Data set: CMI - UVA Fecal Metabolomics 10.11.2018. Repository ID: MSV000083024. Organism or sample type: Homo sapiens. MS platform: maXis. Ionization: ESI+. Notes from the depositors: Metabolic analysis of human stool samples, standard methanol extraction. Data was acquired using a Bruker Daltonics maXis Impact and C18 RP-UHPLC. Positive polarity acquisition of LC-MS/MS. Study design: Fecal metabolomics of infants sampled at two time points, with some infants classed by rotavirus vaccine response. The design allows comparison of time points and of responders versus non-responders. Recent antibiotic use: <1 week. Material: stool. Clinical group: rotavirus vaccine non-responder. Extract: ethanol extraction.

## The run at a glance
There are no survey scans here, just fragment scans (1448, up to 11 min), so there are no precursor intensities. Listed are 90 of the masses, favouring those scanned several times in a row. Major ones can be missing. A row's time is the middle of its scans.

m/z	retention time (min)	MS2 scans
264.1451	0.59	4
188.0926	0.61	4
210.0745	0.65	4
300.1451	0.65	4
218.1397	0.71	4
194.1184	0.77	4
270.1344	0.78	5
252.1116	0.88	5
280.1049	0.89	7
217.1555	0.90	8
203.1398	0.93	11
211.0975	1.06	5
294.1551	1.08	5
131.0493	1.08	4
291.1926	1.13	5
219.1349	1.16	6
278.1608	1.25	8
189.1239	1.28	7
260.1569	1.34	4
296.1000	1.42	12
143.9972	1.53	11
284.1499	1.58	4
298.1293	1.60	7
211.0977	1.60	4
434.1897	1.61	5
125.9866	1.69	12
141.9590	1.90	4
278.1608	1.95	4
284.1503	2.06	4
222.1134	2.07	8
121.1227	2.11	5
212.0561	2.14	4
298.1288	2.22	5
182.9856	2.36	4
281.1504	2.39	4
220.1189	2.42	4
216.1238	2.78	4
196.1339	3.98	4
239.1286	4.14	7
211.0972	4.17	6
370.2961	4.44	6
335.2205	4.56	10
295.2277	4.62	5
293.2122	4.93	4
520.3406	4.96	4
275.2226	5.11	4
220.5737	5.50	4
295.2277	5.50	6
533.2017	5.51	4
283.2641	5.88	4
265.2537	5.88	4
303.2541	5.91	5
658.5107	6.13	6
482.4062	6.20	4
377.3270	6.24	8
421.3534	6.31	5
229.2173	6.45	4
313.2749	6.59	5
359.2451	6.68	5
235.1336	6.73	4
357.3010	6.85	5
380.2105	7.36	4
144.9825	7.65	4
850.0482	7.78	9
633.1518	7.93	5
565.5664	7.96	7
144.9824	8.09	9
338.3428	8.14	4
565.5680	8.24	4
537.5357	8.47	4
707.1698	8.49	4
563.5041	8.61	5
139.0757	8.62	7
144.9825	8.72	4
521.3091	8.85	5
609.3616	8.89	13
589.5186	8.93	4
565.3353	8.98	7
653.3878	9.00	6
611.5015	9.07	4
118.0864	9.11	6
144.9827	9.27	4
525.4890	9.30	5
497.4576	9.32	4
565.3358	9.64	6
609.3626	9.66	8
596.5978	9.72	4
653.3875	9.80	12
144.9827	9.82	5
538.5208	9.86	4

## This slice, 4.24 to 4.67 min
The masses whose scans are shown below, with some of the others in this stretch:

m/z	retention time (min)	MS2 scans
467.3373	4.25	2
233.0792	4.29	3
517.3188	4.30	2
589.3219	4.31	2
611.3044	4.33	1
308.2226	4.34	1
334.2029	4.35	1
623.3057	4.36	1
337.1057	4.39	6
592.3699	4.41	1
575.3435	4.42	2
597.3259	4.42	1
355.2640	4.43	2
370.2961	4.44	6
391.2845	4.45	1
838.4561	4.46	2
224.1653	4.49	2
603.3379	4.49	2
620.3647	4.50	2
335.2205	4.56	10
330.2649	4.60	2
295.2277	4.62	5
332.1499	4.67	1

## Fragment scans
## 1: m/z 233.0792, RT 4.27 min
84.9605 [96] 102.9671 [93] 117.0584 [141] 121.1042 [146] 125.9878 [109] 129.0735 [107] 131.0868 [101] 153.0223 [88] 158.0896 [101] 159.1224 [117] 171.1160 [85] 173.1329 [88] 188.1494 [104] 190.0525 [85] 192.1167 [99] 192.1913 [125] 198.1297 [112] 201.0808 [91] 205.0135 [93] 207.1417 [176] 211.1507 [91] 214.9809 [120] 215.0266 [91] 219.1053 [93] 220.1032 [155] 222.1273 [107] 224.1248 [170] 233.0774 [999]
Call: Best ion formula, uncertain: C11H14NaO4+. A better scan would help confirm this. Some main peaks are unassigned, so the spectrum may be mixed.

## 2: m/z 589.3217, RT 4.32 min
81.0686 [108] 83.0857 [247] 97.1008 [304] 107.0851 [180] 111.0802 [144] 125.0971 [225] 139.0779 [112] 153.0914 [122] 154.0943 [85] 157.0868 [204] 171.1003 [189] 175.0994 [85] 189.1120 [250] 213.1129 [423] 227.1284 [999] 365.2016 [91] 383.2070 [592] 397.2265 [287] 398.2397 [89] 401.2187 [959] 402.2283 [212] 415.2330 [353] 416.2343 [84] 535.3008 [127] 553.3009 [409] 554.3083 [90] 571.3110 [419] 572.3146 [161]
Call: Best ion formula, uncertain: C29H49O12+.
Peak assignments:
  571.3110: C29H47O11+
  553.3009: C29H45O10+
  415.2330: C21H35O8+
  401.2187: C20H33O8+
  383.2070: C20H31O7+
  227.1284: C12H19O4+
  213.1129: C11H17O4+
  189.1120: C9H17O4+
  157.0868: C8H13O3+
  153.0914: C9H13O2+
  125.0971: C8H13O+
  111.0802: C7H11O+
  107.0851: C8H11+
  97.1008: C7H13+
  83.0857: C6H11+

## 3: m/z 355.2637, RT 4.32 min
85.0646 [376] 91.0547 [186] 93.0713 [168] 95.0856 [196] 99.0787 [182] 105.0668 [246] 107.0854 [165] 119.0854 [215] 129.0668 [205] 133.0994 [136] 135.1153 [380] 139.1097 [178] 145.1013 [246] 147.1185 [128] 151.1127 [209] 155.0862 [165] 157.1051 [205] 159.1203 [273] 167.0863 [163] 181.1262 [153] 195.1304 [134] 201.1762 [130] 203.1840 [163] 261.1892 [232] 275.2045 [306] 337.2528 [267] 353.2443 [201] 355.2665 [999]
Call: Mass differences fit H2O to 337.2528. Small ions: 167.0863 C13H11+, 155.0862 C12H11+, 145.1013 C11H13+, 119.0854 C9H11+, 107.0854 C8H11+, 95.0856 C7H11+, 91.0547 C7H7+. Possible markers: 91.0547 (benzyl or tropylium).

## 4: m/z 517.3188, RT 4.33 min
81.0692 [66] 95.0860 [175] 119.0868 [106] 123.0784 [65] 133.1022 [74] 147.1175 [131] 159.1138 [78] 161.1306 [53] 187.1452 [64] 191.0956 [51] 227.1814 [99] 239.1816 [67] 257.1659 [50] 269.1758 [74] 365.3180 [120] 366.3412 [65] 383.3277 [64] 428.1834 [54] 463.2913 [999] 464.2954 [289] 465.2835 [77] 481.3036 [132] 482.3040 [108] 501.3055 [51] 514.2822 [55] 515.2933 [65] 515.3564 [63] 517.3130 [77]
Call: Best ion formula, uncertain: C30H45O7+.

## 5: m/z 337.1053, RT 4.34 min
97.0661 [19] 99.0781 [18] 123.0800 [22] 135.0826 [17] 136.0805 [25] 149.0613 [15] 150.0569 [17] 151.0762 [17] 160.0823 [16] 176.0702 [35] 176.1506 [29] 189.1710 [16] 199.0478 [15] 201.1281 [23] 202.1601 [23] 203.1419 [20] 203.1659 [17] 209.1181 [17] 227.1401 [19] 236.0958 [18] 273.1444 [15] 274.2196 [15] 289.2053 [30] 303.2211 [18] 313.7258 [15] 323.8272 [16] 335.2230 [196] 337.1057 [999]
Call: Ion formula C18H18NaO5+; adduct and structure open. Another ion of the same compound would help confirm this.

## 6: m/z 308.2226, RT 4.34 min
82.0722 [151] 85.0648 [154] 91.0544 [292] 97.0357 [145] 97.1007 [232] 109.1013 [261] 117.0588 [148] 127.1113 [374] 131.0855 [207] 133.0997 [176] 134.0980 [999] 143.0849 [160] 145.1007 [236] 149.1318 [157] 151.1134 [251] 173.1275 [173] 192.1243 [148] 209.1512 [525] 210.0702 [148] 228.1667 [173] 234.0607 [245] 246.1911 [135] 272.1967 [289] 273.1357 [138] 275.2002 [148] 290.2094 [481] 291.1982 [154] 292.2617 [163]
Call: Best ion formula, uncertain: C18H30NO3+. Some main peaks are unassigned, so the spectrum may be mixed.

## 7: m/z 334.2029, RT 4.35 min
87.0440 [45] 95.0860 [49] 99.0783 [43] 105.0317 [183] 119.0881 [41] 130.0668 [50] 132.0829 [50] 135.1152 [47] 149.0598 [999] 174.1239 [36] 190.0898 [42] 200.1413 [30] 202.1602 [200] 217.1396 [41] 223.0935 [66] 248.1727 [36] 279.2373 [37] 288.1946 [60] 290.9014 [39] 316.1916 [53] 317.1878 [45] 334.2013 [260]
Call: Ion formula C19H28NO4+; adduct and structure open. (p = 0.91).
Peak assignments:
  334.2013: precursor
  316.1916: C19H26NO3+
  202.1602: C14H20N+
  149.0598: C9H9O2+
  95.0860: C7H11+
  87.0440: C4H7O2+

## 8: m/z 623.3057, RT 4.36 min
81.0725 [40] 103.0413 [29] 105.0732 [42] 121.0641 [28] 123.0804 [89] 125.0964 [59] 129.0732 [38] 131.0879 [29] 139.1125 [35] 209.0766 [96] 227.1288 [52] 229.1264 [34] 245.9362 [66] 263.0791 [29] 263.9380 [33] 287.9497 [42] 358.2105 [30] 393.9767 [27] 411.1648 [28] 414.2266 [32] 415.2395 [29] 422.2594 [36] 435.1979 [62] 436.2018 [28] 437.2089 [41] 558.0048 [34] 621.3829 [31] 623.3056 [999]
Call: Small ions: 139.1125 C9H15O+, 125.0964 C8H13O+, 123.0804 C8H11O+.

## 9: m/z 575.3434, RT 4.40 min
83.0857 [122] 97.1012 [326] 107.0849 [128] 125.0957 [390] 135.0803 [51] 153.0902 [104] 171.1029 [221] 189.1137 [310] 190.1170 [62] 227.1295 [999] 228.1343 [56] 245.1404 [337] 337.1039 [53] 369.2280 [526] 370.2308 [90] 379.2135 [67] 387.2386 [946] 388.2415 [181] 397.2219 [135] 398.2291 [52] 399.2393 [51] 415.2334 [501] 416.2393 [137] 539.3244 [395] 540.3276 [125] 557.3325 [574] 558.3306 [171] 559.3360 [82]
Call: Ion formula C29H51O11+; adduct and structure open. (p = 0.96). Likely class: Glycerolipids.
Peak assignments:
  557.3325: C29H49O10+
  539.3244: C29H47O9+
  415.2334: C21H35O8+
  399.2393: C21H35O7+
  397.2219: C21H33O7+
  387.2386: C20H35O7+
  369.2280: C20H33O6+
  135.0803: C9H11O+
  125.0957: C8H13O+
  107.0849: C8H11+
  97.1012: C7H13+
  83.0857: C6H11+

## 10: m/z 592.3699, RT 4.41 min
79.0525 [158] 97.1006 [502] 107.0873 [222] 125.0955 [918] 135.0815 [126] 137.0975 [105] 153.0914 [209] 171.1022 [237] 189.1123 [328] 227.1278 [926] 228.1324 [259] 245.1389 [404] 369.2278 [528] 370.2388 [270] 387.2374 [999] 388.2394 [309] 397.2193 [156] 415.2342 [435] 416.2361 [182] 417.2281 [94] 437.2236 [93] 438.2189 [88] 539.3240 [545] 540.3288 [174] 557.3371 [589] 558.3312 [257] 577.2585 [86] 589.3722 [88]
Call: Likely formula C29H50O11 ([M+NH4]+, ion C29H54NO11+). (p = 0.96).
Peak assignments:
  539.3240: C29H47O9+
  415.2342: C21H35O8+
  387.2374: C20H35O7+
  369.2278: C20H33O6+
  245.1389: C12H21O5+
  227.1278: C12H19O4+
  189.1123: C9H17O4+
  171.1022: C9H15O3+
  153.0914: C9H13O2+
  135.0815: C9H11O+
  125.0955: C8H13O+
  97.1006: C7H13+

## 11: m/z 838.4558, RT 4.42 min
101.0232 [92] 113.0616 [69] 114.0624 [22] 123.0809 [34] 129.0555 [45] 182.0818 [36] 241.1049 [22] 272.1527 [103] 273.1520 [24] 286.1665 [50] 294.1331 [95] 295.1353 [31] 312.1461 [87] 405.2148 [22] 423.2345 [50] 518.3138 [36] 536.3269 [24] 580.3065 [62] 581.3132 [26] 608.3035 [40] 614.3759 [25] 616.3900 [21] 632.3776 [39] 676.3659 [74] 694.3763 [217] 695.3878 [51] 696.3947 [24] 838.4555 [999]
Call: Small ions: 123.0809 C8H11O+, 101.0232 C4H5O3+.

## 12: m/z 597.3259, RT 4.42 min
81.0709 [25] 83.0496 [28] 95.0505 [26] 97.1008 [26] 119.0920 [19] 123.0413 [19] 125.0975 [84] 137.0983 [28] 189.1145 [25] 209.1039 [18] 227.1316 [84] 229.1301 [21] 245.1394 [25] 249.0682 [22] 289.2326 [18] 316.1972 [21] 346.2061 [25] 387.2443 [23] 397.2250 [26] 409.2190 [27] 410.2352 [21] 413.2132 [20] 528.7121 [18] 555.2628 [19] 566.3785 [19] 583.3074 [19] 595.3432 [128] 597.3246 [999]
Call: Comes out with scan 10, and together they fit one molecule, C29H50O11, as [M+NH4]+ there and [M+Na]+ here. That would make the ion C29H50NaO11+.

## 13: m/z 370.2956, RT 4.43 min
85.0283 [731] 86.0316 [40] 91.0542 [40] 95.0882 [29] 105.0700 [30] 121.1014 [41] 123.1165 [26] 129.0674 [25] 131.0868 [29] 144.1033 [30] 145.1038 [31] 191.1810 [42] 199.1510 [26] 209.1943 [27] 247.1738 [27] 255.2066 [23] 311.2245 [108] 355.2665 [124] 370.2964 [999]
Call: Ion formula C21H40NO4+; adduct and structure open. A better scan would help confirm this. (p = 0.97).
Peak assignments:
  370.2964: precursor
  121.1014: C9H13+
  105.0700: C8H9+
  91.0542: C7H7+
  85.0283: C4H5O2+

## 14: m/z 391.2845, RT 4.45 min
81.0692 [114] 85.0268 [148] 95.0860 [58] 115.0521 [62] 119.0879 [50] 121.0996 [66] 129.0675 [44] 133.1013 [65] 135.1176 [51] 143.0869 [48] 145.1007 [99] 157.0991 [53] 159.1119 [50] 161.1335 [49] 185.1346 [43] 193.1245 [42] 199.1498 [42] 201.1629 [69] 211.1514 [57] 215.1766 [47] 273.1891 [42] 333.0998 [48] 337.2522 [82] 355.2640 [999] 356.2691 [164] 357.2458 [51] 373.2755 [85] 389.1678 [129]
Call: Likely formula C24H38O4 ([M+H]+, ion C24H39O4+). (p = 0.73).
Peak assignments:
  373.2755: C24H37O3+
  355.2640: C24H35O2+
  337.2522: C24H33O+
  161.1335: C12H17+
  145.1007: C11H13+
  135.1176: C10H15+
  133.1013: C10H13+
  95.0860: C7H11+
  81.0692: C6H9+

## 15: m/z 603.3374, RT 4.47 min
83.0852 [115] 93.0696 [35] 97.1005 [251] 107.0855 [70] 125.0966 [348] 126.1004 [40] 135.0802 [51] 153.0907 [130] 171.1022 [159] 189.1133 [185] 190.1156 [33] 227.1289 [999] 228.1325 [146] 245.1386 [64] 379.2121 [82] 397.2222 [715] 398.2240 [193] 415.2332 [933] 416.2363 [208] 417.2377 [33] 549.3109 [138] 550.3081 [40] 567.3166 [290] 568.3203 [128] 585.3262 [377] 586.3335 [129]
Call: Best ion formula, uncertain: C30H51O12+.
Peak assignments:
  586.3335: C30H50O11+•
  585.3262: C30H49O11+
  567.3166: C30H47O10+
  415.2332: C21H35O8+
  397.2222: C21H33O7+
  379.2121: C21H31O6+
  245.1386: C12H21O5+
  227.1289: C12H19O4+
  189.1133: C9H17O4+
  171.1022: C9H15O3+
  153.0907: C9H13O2+
  135.0802: C9H11O+
  125.0966: C8H13O+
  107.0855: C8H11+
  97.1005: C7H13+
  83.0852: C6H11+

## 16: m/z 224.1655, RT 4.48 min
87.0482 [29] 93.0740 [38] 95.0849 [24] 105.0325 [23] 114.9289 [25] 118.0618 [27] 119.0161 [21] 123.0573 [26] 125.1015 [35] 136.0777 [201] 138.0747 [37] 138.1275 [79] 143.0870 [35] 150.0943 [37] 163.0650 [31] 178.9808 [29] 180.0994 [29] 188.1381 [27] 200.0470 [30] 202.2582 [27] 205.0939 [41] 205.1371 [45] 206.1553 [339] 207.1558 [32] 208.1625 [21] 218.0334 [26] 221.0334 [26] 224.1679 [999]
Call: Mass differences fit H2O to 206.1553. Small ions: 138.1275 C9H16N+, 95.0849 C7H11+.

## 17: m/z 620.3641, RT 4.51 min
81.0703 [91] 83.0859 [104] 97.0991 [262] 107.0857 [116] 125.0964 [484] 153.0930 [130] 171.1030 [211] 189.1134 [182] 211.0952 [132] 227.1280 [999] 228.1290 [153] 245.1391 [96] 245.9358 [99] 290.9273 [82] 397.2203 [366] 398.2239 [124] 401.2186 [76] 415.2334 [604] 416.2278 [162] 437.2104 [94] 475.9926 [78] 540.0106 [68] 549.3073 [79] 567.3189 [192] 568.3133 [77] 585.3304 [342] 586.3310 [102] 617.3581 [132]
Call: Best ion formula, uncertain: C30H54NO12+.
Peak assignments:
  585.3304: C30H49O11+
  568.3133: C29H46NO10+
  567.3189: C30H47O10+
  549.3073: C30H45O9+
  416.2278: C20H34NO8+
  415.2334: C21H35O8+
  401.2186: C20H33O8+
  245.1391: C12H21O5+
  227.1280: C12H19O4+
  125.0964: C8H13O+
  107.0857: C8H11+
  83.0859: C6H11+
  81.0703: C6H9+

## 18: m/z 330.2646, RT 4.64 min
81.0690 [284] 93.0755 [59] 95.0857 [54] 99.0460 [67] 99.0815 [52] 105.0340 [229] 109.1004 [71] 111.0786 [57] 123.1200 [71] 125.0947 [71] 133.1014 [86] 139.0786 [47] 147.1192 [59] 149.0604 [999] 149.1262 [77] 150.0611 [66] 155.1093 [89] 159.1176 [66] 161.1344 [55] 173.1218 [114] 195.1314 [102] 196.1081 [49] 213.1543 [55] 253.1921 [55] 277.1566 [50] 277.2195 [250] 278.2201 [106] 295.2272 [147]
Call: Ion formula C18H36NO4+; adduct and structure open. (p = 0.91).
Peak assignments:
  295.2272: C18H31O3+
  159.1176: C12H15+
  149.0604: C9H9O2+
  133.1014: C10H13+
  109.1004: C8H13+
  105.0340: C7H5O+
  99.0815: C6H11O+
  95.0857: C7H11+
  81.0690: C6H9+

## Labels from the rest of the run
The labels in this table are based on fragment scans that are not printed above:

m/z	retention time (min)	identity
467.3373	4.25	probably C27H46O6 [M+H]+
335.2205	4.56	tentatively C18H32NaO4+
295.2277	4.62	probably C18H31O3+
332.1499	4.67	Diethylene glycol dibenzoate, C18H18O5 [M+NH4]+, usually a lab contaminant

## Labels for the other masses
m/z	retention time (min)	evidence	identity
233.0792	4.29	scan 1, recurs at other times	tentatively C11H14NaO4+ (the spectrum may be mixed) (perhaps background, or a peak's tail)
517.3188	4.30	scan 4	tentatively C30H45O7+
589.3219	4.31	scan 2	tentatively C29H49O12+
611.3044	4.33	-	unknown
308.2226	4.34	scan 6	tentatively C18H30NO3+ (the spectrum may be mixed)
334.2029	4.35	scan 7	C19H28NO4+
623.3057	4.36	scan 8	unknown
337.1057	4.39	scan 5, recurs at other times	probably C18H18NaO5+ (perhaps background, or a peak's tail)
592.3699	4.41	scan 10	probably C29H50O11 [M+NH4]+
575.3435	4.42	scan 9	C29H51O11+
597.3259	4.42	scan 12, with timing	probably [M+Na]+ of the molecule that gives 592.3699 (C29H50O11)
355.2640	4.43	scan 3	unknown
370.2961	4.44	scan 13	probably C21H40NO4+
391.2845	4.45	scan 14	probably C24H38O4 [M+H]+
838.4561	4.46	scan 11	unknown
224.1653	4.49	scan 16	unknown
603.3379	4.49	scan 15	tentatively C30H51O12+
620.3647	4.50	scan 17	tentatively C30H54NO12+
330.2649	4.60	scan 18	C18H36NO4+

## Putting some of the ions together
- At 4.41 min, 2 masses probably come from one molecule, C29H50O11: 592.3699 [M+NH4]+ and 597.3259 [M+Na]+.